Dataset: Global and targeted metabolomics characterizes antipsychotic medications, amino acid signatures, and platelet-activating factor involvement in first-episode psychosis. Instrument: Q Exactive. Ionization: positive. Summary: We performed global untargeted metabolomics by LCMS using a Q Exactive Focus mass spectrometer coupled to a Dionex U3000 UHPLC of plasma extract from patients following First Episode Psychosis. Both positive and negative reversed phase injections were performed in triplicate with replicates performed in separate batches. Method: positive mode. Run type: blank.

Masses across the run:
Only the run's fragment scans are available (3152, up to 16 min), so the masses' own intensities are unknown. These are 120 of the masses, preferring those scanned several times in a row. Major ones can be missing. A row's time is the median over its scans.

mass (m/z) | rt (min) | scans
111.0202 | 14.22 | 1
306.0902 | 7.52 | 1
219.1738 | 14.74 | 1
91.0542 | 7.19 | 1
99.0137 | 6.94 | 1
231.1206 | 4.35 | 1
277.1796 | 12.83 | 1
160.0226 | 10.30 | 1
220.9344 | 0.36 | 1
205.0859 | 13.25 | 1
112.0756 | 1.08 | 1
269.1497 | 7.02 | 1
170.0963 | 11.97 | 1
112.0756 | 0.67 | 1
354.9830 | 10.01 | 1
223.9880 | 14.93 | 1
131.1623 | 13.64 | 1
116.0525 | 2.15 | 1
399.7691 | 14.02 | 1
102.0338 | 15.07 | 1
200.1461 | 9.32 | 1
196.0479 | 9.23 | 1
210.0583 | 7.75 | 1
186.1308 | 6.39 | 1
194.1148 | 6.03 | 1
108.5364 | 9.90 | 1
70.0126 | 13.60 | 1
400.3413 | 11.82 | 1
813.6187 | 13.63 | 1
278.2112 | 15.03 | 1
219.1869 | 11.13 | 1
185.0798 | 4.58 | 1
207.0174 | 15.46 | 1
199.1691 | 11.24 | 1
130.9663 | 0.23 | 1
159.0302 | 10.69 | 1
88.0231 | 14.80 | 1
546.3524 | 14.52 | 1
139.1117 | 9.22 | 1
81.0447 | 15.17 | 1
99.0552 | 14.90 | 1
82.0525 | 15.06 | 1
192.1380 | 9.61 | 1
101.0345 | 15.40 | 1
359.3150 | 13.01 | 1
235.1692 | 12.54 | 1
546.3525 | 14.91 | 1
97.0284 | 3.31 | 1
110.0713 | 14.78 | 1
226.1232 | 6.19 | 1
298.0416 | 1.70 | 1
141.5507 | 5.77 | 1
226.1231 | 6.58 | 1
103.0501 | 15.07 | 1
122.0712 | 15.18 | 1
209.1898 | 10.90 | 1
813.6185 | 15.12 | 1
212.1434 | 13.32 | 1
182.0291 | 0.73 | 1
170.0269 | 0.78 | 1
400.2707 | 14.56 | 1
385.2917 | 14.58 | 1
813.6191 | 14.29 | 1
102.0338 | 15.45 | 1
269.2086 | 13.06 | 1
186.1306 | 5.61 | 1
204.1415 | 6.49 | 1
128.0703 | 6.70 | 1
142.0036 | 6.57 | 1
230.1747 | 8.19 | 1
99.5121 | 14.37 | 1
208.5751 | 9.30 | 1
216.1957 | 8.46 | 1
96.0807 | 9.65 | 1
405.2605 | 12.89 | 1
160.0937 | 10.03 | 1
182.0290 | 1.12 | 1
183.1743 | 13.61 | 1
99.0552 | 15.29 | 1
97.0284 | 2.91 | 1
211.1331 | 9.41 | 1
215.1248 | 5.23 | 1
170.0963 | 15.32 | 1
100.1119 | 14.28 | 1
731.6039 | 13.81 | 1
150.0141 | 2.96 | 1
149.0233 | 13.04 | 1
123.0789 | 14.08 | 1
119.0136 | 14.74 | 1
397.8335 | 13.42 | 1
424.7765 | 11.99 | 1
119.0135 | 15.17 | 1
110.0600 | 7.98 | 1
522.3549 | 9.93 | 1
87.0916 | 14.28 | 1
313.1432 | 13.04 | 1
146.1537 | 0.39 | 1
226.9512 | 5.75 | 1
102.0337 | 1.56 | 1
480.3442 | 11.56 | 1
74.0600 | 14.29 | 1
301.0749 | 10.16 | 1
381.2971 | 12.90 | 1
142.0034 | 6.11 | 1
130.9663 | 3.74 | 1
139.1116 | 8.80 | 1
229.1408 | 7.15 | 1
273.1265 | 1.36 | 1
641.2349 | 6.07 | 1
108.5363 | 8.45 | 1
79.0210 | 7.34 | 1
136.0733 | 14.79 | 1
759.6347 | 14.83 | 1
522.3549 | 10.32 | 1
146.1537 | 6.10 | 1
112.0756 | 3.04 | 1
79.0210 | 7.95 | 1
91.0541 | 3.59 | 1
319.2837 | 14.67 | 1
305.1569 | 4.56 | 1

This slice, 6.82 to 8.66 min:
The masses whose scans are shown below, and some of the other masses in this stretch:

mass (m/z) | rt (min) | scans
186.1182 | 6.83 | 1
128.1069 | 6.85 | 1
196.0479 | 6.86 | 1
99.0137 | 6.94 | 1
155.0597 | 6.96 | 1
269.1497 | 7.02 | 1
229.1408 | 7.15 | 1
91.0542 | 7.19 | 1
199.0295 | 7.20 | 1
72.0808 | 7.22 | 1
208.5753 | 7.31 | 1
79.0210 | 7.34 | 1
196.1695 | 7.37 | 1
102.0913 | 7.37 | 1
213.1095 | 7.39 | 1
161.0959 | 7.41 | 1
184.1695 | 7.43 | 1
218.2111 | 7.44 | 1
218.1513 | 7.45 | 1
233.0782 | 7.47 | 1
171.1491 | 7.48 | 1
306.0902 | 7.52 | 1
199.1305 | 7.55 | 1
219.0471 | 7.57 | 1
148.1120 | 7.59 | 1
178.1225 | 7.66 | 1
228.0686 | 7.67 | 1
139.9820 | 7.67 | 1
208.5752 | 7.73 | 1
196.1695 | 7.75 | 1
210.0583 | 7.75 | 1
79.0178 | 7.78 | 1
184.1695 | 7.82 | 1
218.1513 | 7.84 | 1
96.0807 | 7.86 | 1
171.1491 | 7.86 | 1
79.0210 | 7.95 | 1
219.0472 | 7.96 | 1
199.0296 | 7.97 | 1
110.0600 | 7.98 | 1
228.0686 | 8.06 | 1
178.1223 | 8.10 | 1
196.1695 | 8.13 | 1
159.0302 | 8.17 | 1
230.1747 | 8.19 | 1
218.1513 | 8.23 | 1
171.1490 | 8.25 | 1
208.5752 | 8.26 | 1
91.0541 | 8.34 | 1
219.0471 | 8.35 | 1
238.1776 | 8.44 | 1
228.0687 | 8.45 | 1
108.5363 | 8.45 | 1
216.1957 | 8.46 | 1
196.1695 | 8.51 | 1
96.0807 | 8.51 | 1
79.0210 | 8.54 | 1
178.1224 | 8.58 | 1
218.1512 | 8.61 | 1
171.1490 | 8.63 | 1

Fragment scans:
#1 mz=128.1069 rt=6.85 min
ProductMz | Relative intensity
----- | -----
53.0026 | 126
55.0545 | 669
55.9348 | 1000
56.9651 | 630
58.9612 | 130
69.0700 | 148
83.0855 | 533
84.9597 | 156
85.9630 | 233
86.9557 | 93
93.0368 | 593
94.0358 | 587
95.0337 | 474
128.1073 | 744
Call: Composition C7H14NO+; not identified further. Much of the strong signal is not assigned to this ion.

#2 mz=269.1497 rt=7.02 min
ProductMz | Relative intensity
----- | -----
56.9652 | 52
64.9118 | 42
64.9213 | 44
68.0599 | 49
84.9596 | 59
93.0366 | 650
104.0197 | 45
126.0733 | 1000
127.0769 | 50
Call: Ion formula probably C16H22NaO2+. This ion alone may not settle the call. Much of the strong signal is not assigned to this ion.

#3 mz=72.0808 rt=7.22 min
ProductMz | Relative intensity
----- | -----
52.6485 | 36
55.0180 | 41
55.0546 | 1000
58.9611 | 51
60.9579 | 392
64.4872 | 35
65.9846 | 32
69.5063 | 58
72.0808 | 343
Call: Composition C4H10N+; not identified further.
Peak assignments: 55.0546: C4H7+ (loss of NH3); 72.0808: C4H10N+ precursor

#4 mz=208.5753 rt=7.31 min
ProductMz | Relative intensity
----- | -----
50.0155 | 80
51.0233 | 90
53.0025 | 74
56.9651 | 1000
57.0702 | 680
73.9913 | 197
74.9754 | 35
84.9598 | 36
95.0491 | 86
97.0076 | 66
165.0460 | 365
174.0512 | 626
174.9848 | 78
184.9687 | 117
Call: No formula scored well. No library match.

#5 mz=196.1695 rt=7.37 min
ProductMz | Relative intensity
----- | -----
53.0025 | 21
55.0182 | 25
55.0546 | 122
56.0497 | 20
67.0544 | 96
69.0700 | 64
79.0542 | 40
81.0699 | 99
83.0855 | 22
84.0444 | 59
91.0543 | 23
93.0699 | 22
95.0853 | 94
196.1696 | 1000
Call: Ion C12H22NO+, likely [M+H]+ of C12H21NO; structure open.
Ranked candidates for C12H21NO [M+H]+: 5-[(E)-oct-1-enyl]pyrrolidin-2-one, CCCCCCC=CC1CCC(=O)N1 0.17; something else 0.83
Peak assignments: 53.0025: C3HO+ (loss of C9H21N); 55.0182: C3H3O+ (loss of C9H19N); 55.0546: C4H7+ (loss of C8H15NO); 56.0497: C3H6N+ (loss of C9H16O); 67.0544: C5H7+ (loss of C7H15NO); 69.0700: C5H9+ (loss of C7H13NO); 79.0542: C6H7+ (loss of C6H15NO); 81.0699: C6H9+ (loss of C6H13NO); 83.0855: C6H11+ (loss of C6H11NO); 84.0444: C4H6NO+ (loss of C8H16); 91.0543: C7H7+; 93.0699: C7H9+ (loss of C5H13NO); 95.0853: C7H11+ (loss of C5H11NO); 196.1696: C12H22NO+ precursor

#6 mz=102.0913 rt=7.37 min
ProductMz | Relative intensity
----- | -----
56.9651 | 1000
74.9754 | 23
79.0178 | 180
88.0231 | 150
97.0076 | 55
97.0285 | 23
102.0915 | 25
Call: Ion formula probably C5H12NO+. This ion alone may not settle the call. Much of the strong signal is not assigned to this ion.

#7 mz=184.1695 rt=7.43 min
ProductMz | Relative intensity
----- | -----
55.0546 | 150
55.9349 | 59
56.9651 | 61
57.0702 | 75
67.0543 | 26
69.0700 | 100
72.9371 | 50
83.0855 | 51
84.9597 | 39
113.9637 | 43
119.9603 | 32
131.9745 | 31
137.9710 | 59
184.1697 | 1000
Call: Composition C11H22NO+; not identified further.
Peak assignments: 55.0546: C4H7+ (loss of C7H15NO); 57.0702: C4H9+ (loss of C7H13NO); 67.0543: C5H7+ (loss of C6H15NO); 69.0700: C5H9+ (loss of C6H13NO); 83.0855: C6H11+ (loss of C5H11NO); 184.1697: C11H22NO+ precursor

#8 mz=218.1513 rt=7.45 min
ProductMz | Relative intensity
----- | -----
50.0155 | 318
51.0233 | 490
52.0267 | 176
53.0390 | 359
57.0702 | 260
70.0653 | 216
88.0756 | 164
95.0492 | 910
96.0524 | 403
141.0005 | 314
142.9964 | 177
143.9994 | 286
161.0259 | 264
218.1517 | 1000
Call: Composition C12H21NNaO+; not identified further. This ion alone may not settle the call.
Peak assignments: 50.0155: C4H2+•; 51.0233: C4H3+ (loss of C8H18NNaO); 53.0390: C4H5+ (loss of C8H16NNaO); 57.0702: C4H9+ (loss of C8H12NNaO); 70.0653: C4H8N+ (loss of C8H13NaO); 88.0756: C4H10NO+ (loss of C8H11Na); 95.0492: C6H7O+ (loss of C6H14NNa); 218.1517: C12H21NNaO+ precursor

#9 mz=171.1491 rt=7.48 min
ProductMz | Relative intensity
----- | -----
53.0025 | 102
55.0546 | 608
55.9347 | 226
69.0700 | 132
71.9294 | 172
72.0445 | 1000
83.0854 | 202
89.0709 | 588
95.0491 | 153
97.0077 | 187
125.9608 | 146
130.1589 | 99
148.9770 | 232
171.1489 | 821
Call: Ion C9H19N2O+, likely [M+H]+ of C9H18N2O; structure open.
Ranked candidates for C9H18N2O [M+H]+: 3-Cyclohexyl-1,1-dimethylurea, CN(C)C(=O)NC1CCCCC1 0.31; N,N,4,4,6-pentamethyl-5,6-dihydro-1,3-oxazin-2-amine, CC1CC(C)(C)N=C(N(C)C)O1 0.03; something else 0.66
Peak assignments: 53.0025: C3HO+; 55.0546: C4H7+ (loss of C5H12N2O); 69.0700: C5H9+ (loss of C4H10N2O); 72.0445: C3H6NO+ (loss of C6H13N); 83.0854: C6H11+ (loss of C3H8N2O); 89.0709: C3H9N2O+ (loss of C6H10); 171.1489: C9H19N2O+ precursor

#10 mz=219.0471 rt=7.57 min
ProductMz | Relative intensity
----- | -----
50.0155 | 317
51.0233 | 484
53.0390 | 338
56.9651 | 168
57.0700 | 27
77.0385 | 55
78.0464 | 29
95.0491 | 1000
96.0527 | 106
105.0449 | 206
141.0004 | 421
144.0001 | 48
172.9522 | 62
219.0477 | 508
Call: Diphenylsulfone, O=S(=O)(c1ccccc1)c1ccccc1; C12H10O2S, [M+H]+. No standard was run. Class: Benzene and substituted derivatives.
Ranked candidates for C12H10O2S [M+H]+: Diphenylsulfone, O=S(=O)(c1ccccc1)c1ccccc1 0.93; something else 0.07
Peak assignments: 50.0155: C4H2+•; 51.0233: C4H3+ (loss of C8H8O2S); 53.0390: C4H5+ (loss of C8H6O2S); 77.0385: C6H5+ phenyl; 95.0491: C6H7O+ (loss of C6H4OS); 141.0004: C6H5O2S+ from *S(=O)(=O)c1ccccc1; 219.0477: C12H11O2S+ precursor

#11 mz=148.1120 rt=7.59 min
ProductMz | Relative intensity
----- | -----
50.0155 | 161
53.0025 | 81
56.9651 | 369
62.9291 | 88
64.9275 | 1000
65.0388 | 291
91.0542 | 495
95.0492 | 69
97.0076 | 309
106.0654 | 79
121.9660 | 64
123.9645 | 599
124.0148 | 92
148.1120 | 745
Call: Fragments with one fitting formula: 106.0654 C7H8N+, 91.0542 C7H7+, 65.0388 C5H5+. Possible markers: 91.0542 (benzyl or tropylium). No formula scored well. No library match.

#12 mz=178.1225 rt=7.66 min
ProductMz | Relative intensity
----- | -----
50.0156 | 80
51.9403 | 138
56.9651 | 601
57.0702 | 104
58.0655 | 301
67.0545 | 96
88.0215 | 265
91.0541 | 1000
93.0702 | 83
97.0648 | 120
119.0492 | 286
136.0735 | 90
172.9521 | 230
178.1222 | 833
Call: Composition C11H16NO+; not identified further.
Peak assignments: 57.0702: C4H9+ (loss of C7H7NO); 58.0655: C3H8N+ (loss of C8H8O); 67.0545: C5H7+ (loss of C6H9NO); 91.0541: C7H7+ (loss of C4H9NO); 93.0702: C7H9+ (loss of C4H7NO); 97.0648: C6H9O+ (loss of C5H7N); 119.0492: C8H7O+ (loss of C3H9N); 178.1222: C11H16NO+ precursor

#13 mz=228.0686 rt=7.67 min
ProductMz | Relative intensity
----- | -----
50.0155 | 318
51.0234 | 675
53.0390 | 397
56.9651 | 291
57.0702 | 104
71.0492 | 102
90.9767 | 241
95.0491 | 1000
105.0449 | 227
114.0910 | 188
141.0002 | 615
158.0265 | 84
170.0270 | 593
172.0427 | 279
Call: Ion C10H14NO3S+, likely [M+H]+ of C10H13NO3S; structure open. Class: Benzene and substituted derivatives.
Ranked candidates for C10H13NO3S [M+H]+: N-(3-oxobutyl)benzenesulfonamide, CC(=O)CCNS(=O)(=O)c1ccccc1 0.36; something else 0.64
Peak assignments: 50.0155: C4H2+•; 51.0234: C4H3+ (loss of C6H11NO3S); 53.0390: C4H5+ (loss of C6H9NO3S); 57.0702: C4H9+ (loss of C6H5NO3S); 71.0492: C4H7O+ (loss of C6H7NO2S); 95.0491: C6H7O+ (loss of C4H7NO2S); 114.0910: C6H12NO+ (loss of C4H2O2S); 141.0002: C6H5O2S+ (loss of C4H9NO); 158.0265: C6H8NO2S+ (loss of C4H6O); 170.0270: C7H8NO2S+ (loss of C3H6O); 172.0427: C7H10NO2S+ (loss of C3H4O)

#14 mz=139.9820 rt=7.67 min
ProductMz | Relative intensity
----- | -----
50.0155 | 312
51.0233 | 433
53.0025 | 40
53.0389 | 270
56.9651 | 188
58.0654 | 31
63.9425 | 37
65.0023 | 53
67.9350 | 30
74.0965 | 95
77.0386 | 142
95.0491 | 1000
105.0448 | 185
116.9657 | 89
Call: No formula scored well. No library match.

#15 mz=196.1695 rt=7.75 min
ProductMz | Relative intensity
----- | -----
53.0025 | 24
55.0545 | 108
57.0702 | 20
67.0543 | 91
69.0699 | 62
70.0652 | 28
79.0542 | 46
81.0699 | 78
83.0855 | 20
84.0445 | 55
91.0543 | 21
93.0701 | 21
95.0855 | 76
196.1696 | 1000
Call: Ion C12H22NO+, likely [M+H]+ of C12H21NO; structure open.
Ranked candidates for C12H21NO [M+H]+: 5-[(E)-oct-1-enyl]pyrrolidin-2-one, CCCCCCC=CC1CCC(=O)N1 0.17; something else 0.83
Peak assignments: 53.0025: C3HO+ (loss of C9H21N); 55.0545: C4H7+ (loss of C8H15NO); 57.0702: C4H9+ (loss of C8H13NO); 67.0543: C5H7+ (loss of C7H15NO); 69.0699: C5H9+ (loss of C7H13NO); 70.0652: C4H8N+ (loss of C8H14O); 79.0542: C6H7+ (loss of C6H15NO); 81.0699: C6H9+ (loss of C6H13NO); 83.0855: C6H11+ (loss of C6H11NO); 84.0445: C4H6NO+ (loss of C8H16); 91.0543: C7H7+; 93.0701: C7H9+ (loss of C5H13NO); 95.0855: C7H11+ (loss of C5H11NO); 196.1696: C12H22NO+ precursor

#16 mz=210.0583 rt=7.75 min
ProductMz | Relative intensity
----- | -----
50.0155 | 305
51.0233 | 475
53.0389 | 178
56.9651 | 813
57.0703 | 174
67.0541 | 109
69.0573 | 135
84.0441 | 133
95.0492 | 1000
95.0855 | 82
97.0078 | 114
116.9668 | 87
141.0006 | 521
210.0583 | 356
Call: Ion formula probably C10H12NO2S+. This ion alone may not settle the call.
Peak assignments: 50.0155: C4H2+•; 51.0233: C4H3+ (loss of C6H9NO2S); 53.0389: C4H5+ (loss of C6H7NO2S); 57.0703: C4H9+ (loss of C6H3NO2S); 67.0541: C5H7+ (loss of C5H5NO2S); 84.0441: C4H6NO+ (loss of C6H6OS); 95.0492: C6H7O+ (loss of C4H5NOS); 95.0855: C7H11+ (loss of C3HNO2S); 141.0006: C6H5O2S+ (loss of C4H7N); 210.0583: C10H12NO2S+ precursor

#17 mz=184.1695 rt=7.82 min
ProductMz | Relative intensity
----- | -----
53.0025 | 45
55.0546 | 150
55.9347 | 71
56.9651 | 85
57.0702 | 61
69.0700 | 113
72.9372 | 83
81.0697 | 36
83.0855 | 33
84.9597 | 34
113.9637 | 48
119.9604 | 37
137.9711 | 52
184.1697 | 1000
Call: Composition C11H22NO+; not identified further.
Peak assignments: 53.0025: C3HO+; 55.0546: C4H7+ (loss of C7H15NO); 57.0702: C4H9+ (loss of C7H13NO); 69.0700: C5H9+ (loss of C6H13NO); 81.0697: C6H9+ (loss of C5H13NO); 83.0855: C6H11+ (loss of C5H11NO); 184.1697: C11H22NO+ precursor

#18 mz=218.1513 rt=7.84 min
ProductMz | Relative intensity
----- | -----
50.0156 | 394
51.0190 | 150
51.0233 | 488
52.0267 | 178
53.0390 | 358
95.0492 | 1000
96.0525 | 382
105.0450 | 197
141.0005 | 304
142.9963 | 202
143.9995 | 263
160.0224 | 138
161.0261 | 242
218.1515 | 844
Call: Composition C12H21NNaO+; not identified further. This ion alone may not settle the call.
Peak assignments: 50.0156: C4H2+•; 51.0233: C4H3+ (loss of C8H18NNaO); 53.0390: C4H5+ (loss of C8H16NNaO); 95.0492: C6H7O+ (loss of C6H14NNa); 218.1515: C12H21NNaO+ precursor

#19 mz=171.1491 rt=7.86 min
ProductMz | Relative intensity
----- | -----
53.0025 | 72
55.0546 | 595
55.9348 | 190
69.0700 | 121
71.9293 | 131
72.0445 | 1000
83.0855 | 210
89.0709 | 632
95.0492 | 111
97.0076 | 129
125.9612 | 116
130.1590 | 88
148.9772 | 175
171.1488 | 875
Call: Ion C9H19N2O+, likely [M+H]+ of C9H18N2O; structure open.
Ranked candidates for C9H18N2O [M+H]+: 3-Cyclohexyl-1,1-dimethylurea, CN(C)C(=O)NC1CCCCC1 0.38; something else 0.62
Peak assignments: 53.0025: C3HO+; 55.0546: C4H7+ (loss of C5H12N2O); 69.0700: C5H9+ (loss of C4H10N2O); 72.0445: C3H6NO+ (loss of C6H13N); 83.0855: C6H11+ (loss of C3H8N2O); 89.0709: C3H9N2O+ (loss of C6H10); 171.1488: C9H19N2O+ precursor

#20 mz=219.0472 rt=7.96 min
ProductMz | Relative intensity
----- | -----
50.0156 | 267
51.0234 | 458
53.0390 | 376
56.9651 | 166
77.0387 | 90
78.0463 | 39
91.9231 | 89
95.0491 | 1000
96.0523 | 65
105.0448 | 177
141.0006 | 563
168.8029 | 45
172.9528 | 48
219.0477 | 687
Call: Diphenylsulfone, O=S(=O)(c1ccccc1)c1ccccc1; C12H10O2S, [M+H]+. No standard was run. Class: Benzene and substituted derivatives.
Ranked candidates for C12H10O2S [M+H]+: Diphenylsulfone, O=S(=O)(c1ccccc1)c1ccccc1 0.92; something else 0.08
Peak assignments: 50.0156: C4H2+•; 51.0234: C4H3+ (loss of C8H8O2S); 53.0390: C4H5+ (loss of C8H6O2S); 77.0387: C6H5+ phenyl; 95.0491: C6H7O+ (loss of C6H4OS); 141.0006: C6H5O2S+ from *S(=O)(=O)c1ccccc1; 219.0477: C12H11O2S+ precursor

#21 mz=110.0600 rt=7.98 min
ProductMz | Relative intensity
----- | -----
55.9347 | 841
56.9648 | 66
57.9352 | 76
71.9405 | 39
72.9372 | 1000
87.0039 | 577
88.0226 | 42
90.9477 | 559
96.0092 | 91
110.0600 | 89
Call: Ion formula probably C6H8NO+. May be an in-source fragment. Much of the strong signal is not assigned to this ion.

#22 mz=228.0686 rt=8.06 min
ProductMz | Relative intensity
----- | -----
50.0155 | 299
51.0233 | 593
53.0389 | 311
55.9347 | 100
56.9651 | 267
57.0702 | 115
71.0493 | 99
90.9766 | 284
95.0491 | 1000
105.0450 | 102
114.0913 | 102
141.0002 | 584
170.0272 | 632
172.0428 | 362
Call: Ion C10H14NO3S+, likely [M+H]+ of C10H13NO3S; structure open.
Ranked candidates for C10H13NO3S [M+H]+: N-(3-oxobutyl)benzenesulfonamide, CC(=O)CCNS(=O)(=O)c1ccccc1 0.36; something else 0.64
Peak assignments: 50.0155: C4H2+•; 51.0233: C4H3+ (loss of C6H11NO3S); 53.0389: C4H5+ (loss of C6H9NO3S); 57.0702: C4H9+ (loss of C6H5NO3S); 71.0493: C4H7O+ (loss of C6H7NO2S); 95.0491: C6H7O+ (loss of C4H7NO2S); 114.0913: C6H12NO+ (loss of C4H2O2S); 141.0002: C6H5O2S+ (loss of C4H9NO); 170.0272: C7H8NO2S+ (loss of C3H6O); 172.0428: C7H10NO2S+ (loss of C3H4O)

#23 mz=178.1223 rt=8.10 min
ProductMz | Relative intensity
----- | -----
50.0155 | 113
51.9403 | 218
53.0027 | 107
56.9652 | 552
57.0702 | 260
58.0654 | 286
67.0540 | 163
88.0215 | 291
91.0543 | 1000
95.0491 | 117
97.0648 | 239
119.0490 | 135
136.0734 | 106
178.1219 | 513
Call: Composition C11H16NO+; not identified further.
Peak assignments: 50.0155: C4H2+•; 53.0027: C3HO+ (loss of C8H15N); 57.0702: C4H9+ (loss of C7H7NO); 58.0654: C3H8N+ (loss of C8H8O); 67.0540: C5H7+ (loss of C6H9NO); 91.0543: C7H7+ (loss of C4H9NO); 95.0491: C6H7O+ (loss of C5H9N); 97.0648: C6H9O+ (loss of C5H7N); 119.0490: C8H7O+ (loss of C3H9N); 178.1219: C11H16NO+ precursor

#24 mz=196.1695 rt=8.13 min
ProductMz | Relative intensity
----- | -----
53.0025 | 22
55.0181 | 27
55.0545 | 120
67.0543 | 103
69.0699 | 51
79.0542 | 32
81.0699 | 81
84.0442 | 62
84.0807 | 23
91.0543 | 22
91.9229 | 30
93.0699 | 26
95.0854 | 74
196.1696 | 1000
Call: Ion C12H22NO+, likely [M+H]+ of C12H21NO; structure open.
Ranked candidates for C12H21NO [M+H]+: 5-[(E)-oct-1-enyl]pyrrolidin-2-one, CCCCCCC=CC1CCC(=O)N1 0.16; something else 0.84
Peak assignments: 53.0025: C3HO+ (loss of C9H21N); 55.0181: C3H3O+ (loss of C9H19N); 55.0545: C4H7+ (loss of C8H15NO); 67.0543: C5H7+ (loss of C7H15NO); 69.0699: C5H9+ (loss of C7H13NO); 79.0542: C6H7+ (loss of C6H15NO); 81.0699: C6H9+ (loss of C6H13NO); 84.0442: C4H6NO+ (loss of C8H16); 84.0807: C5H10N+ (loss of C7H12O); 91.0543: C7H7+; 93.0699: C7H9+ (loss of C5H13NO); 95.0854: C7H11+ (loss of C5H11NO); 196.1696: C12H22NO+ precursor

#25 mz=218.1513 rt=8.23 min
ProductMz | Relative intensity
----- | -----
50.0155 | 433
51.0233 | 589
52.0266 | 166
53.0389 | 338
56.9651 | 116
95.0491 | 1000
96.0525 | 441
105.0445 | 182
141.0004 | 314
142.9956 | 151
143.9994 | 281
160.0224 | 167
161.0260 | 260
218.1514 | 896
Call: Composition C12H21NNaO+; not identified further. This ion alone may not settle the call.
Peak assignments: 50.0155: C4H2+•; 51.0233: C4H3+ (loss of C8H18NNaO); 53.0389: C4H5+ (loss of C8H16NNaO); 95.0491: C6H7O+ (loss of C6H14NNa); 218.1514: C12H21NNaO+ precursor

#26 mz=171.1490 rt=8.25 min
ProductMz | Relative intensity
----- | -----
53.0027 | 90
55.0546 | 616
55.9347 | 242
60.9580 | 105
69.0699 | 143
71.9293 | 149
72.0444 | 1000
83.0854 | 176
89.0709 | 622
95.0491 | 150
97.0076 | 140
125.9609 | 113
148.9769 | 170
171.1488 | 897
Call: Ion C9H19N2O+, likely [M+H]+ of C9H18N2O; structure open.
Ranked candidates for C9H18N2O [M+H]+: 3-Cyclohexyl-1,1-dimethylurea, CN(C)C(=O)NC1CCCCC1 0.31; N,N,4,4,6-pentamethyl-5,6-dihydro-1,3-oxazin-2-amine, CC1CC(C)(C)N=C(N(C)C)O1 0.03; something else 0.66
Peak assignments: 53.0027: C3HO+; 55.0546: C4H7+ (loss of C5H12N2O); 69.0699: C5H9+ (loss of C4H10N2O); 72.0444: C3H6NO+ (loss of C6H13N); 83.0854: C6H11+ (loss of C3H8N2O); 89.0709: C3H9N2O+ (loss of C6H10); 171.1488: C9H19N2O+ precursor

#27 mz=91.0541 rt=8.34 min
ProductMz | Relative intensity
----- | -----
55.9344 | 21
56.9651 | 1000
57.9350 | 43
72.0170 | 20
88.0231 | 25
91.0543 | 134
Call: Ion formula probably C7H7+. May be an in-source fragment. Much of the strong signal is not assigned to this ion.

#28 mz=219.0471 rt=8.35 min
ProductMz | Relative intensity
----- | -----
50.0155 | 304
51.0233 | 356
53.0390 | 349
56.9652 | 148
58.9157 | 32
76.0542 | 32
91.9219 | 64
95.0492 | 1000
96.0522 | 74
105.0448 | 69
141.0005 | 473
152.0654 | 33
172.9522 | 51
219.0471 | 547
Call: Diphenylsulfone, O=S(=O)(c1ccccc1)c1ccccc1; C12H10O2S, [M+H]+. No standard was run. Class: Benzene and substituted derivatives.
Ranked candidates for C12H10O2S [M+H]+: Diphenylsulfone, O=S(=O)(c1ccccc1)c1ccccc1 0.92; something else 0.08
Peak assignments: 50.0155: C4H2+•; 51.0233: C4H3+ (loss of C8H8O2S); 53.0390: C4H5+ (loss of C8H6O2S); 95.0492: C6H7O+ (loss of C6H4OS); 141.0005: C6H5O2S+ from *S(=O)(=O)c1ccccc1; 219.0471: C12H11O2S+ precursor

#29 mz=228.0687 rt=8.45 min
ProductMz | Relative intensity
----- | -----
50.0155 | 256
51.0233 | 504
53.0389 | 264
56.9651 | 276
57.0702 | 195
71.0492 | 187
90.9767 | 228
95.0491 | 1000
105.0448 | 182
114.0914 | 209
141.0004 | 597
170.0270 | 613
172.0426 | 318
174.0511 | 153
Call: Ion C10H14NO3S+, likely [M+H]+ of C10H13NO3S; structure open.
Ranked candidates for C10H13NO3S [M+H]+: N-(3-oxobutyl)benzenesulfonamide, CC(=O)CCNS(=O)(=O)c1ccccc1 0.36; something else 0.64
Peak assignments: 50.0155: C4H2+•; 51.0233: C4H3+ (loss of C6H11NO3S); 53.0389: C4H5+ (loss of C6H9NO3S); 57.0702: C4H9+ (loss of C6H5NO3S); 71.0492: C4H7O+ (loss of C6H7NO2S); 95.0491: C6H7O+ (loss of C4H7NO2S); 114.0914: C6H12NO+ (loss of C4H2O2S); 141.0004: C6H5O2S+ (loss of C4H9NO); 170.0270: C7H8NO2S+ (loss of C3H6O); 172.0426: C7H10NO2S+ (loss of C3H4O)

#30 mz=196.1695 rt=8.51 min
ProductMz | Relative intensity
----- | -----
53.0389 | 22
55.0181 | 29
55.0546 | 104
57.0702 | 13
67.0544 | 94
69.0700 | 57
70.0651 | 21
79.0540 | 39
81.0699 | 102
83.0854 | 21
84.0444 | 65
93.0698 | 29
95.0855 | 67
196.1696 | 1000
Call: Ion C12H22NO+, likely [M+H]+ of C12H21NO; structure open.
Ranked candidates for C12H21NO [M+H]+: 5-[(E)-oct-1-enyl]pyrrolidin-2-one, CCCCCCC=CC1CCC(=O)N1 0.16; something else 0.84
Peak assignments: 53.0389: C4H5+ (loss of C8H17NO); 55.0181: C3H3O+ (loss of C9H19N); 55.0546: C4H7+ (loss of C8H15NO); 57.0702: C4H9+ (loss of C8H13NO); 67.0544: C5H7+ (loss of C7H15NO); 69.0700: C5H9+ (loss of C7H13NO); 70.0651: C4H8N+ (loss of C8H14O); 79.0540: C6H7+ (loss of C6H15NO); 81.0699: C6H9+ (loss of C6H13NO); 83.0854: C6H11+ (loss of C6H11NO); 84.0444: C4H6NO+ (loss of C8H16); 93.0698: C7H9+ (loss of C5H13NO); 95.0855: C7H11+ (loss of C5H11NO); 196.1696: C12H22NO+ precursor

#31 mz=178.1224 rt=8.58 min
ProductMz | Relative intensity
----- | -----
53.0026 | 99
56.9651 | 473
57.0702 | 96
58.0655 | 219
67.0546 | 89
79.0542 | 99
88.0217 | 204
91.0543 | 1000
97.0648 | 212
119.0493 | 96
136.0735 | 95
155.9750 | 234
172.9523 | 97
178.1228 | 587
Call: Composition C11H16NO+; not identified further.
Peak assignments: 53.0026: C3HO+ (loss of C8H15N); 57.0702: C4H9+ (loss of C7H7NO); 58.0655: C3H8N+ (loss of C8H8O); 67.0546: C5H7+ (loss of C6H9NO); 79.0542: C6H7+ (loss of C5H9NO); 91.0543: C7H7+ (loss of C4H9NO); 97.0648: C6H9O+ (loss of C5H7N); 119.0493: C8H7O+ (loss of C3H9N); 178.1228: C11H16NO+ precursor

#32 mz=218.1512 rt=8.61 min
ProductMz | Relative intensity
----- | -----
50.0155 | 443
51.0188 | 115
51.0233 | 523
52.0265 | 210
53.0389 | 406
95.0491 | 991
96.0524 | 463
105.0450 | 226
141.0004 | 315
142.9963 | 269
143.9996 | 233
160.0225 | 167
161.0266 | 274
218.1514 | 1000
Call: Composition C12H21NNaO+; not identified further. This ion alone may not settle the call.
Peak assignments: 50.0155: C4H2+•; 51.0233: C4H3+ (loss of C8H18NNaO); 53.0389: C4H5+ (loss of C8H16NNaO); 95.0491: C6H7O+ (loss of C6H14NNa); 218.1514: C12H21NNaO+ precursor

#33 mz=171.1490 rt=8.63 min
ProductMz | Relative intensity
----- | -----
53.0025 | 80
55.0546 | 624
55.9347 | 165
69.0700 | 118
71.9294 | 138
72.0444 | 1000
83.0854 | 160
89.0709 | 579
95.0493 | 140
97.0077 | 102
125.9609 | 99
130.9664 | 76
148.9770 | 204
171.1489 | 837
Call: Ion C9H19N2O+, likely [M+H]+ of C9H18N2O; structure open.
Ranked candidates for C9H18N2O [M+H]+: 3-Cyclohexyl-1,1-dimethylurea, CN(C)C(=O)NC1CCCCC1 0.31; N,N,4,4,6-pentamethyl-5,6-dihydro-1,3-oxazin-2-amine, CC1CC(C)(C)N=C(N(C)C)O1 0.03; something else 0.66
Peak assignments: 53.0025: C3HO+; 55.0546: C4H7+ (loss of C5H12N2O); 69.0700: C5H9+ (loss of C4H10N2O); 72.0444: C3H6NO+ (loss of C6H13N); 83.0854: C6H11+ (loss of C3H8N2O); 89.0709: C3H9N2O+ (loss of C6H10); 171.1489: C9H19N2O+ precursor

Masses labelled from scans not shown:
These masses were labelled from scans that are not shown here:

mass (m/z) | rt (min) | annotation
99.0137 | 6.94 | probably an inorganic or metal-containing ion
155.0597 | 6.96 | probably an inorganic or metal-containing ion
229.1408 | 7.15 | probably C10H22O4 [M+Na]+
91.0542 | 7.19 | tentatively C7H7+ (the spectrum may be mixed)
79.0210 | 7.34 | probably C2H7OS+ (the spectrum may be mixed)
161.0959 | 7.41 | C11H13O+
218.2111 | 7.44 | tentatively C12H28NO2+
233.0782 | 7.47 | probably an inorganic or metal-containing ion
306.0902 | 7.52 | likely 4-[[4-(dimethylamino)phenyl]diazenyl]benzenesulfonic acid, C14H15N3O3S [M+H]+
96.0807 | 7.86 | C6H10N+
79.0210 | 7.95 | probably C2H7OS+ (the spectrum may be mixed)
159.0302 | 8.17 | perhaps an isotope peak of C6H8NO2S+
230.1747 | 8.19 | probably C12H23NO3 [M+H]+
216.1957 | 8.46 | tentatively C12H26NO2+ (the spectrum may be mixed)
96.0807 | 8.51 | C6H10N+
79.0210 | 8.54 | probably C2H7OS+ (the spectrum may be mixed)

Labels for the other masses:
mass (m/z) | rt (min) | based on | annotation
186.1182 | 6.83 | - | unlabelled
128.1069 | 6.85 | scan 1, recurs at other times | probably C7H14NO+ (the spectrum may be mixed) (perhaps background, or a peak's tail)
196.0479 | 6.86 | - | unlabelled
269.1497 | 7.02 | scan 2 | tentatively C16H22NaO2+ (the spectrum may be mixed)
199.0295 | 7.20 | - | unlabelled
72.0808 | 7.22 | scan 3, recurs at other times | C4H10N+ (perhaps background, or a peak's tail)
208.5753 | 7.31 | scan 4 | unlabelled
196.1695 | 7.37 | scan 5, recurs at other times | probably C12H21NO [M+H]+ (perhaps background, or a peak's tail)
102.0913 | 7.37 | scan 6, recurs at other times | tentatively C5H12NO+ (the spectrum may be mixed) (perhaps background, or a peak's tail)
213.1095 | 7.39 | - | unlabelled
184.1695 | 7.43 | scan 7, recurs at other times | C11H22NO+ (perhaps background, or a peak's tail)
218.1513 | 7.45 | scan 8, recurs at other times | probably C12H21NNaO+ (perhaps background, or a peak's tail)
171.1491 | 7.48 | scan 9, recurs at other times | probably C9H18N2O [M+H]+ (perhaps background, or a peak's tail)
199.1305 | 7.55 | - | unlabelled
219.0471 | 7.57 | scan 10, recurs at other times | Diphenylsulfone, C12H10O2S [M+H]+, usually a lab contaminant (perhaps background, or a peak's tail)
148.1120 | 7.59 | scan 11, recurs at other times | unlabelled (perhaps background, or a peak's tail)
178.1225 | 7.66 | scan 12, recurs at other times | C11H16NO+ (perhaps background, or a peak's tail)
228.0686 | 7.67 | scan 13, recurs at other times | probably C10H13NO3S [M+H]+ (perhaps background, or a peak's tail)
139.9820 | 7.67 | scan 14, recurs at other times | unlabelled (perhaps background, or a peak's tail)
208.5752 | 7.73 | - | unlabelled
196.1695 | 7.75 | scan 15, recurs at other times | probably C12H21NO [M+H]+ (perhaps background, or a peak's tail)
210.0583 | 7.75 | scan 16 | tentatively C10H12NO2S+
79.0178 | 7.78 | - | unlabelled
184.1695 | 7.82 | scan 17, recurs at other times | C11H22NO+ (perhaps background, or a peak's tail)
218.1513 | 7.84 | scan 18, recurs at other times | probably C12H21NNaO+ (perhaps background, or a peak's tail)
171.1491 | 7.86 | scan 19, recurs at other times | probably C9H18N2O [M+H]+ (perhaps background, or a peak's tail)
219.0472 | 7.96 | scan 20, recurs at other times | Diphenylsulfone, C12H10O2S [M+H]+, usually a lab contaminant (perhaps background, or a peak's tail)
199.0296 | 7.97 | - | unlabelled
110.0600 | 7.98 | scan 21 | tentatively C6H8NO+ (the spectrum may be mixed)
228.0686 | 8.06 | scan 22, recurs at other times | probably C10H13NO3S [M+H]+ (perhaps background, or a peak's tail)
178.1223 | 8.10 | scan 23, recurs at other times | C11H16NO+ (perhaps background, or a peak's tail)
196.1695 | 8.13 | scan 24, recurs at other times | probably C12H21NO [M+H]+ (perhaps background, or a peak's tail)
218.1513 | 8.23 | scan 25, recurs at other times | probably C12H21NNaO+ (perhaps background, or a peak's tail)
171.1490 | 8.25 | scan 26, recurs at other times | probably C9H18N2O [M+H]+ (perhaps background, or a peak's tail)
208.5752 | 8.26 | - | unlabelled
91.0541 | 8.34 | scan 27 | tentatively C7H7+ (the spectrum may be mixed)
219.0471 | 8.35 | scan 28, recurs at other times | Diphenylsulfone, C12H10O2S [M+H]+, usually a lab contaminant (perhaps background, or a peak's tail)
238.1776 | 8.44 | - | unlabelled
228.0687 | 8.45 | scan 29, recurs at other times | probably C10H13NO3S [M+H]+ (perhaps background, or a peak's tail)
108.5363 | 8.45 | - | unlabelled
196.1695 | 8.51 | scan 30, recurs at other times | probably C12H21NO [M+H]+ (perhaps background, or a peak's tail)
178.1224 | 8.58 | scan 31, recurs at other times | C11H16NO+ (perhaps background, or a peak's tail)
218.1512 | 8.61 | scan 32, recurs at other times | probably C12H21NNaO+ (perhaps background, or a peak's tail)
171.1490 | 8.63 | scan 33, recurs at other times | probably C9H18N2O [M+H]+ (perhaps background, or a peak's tail)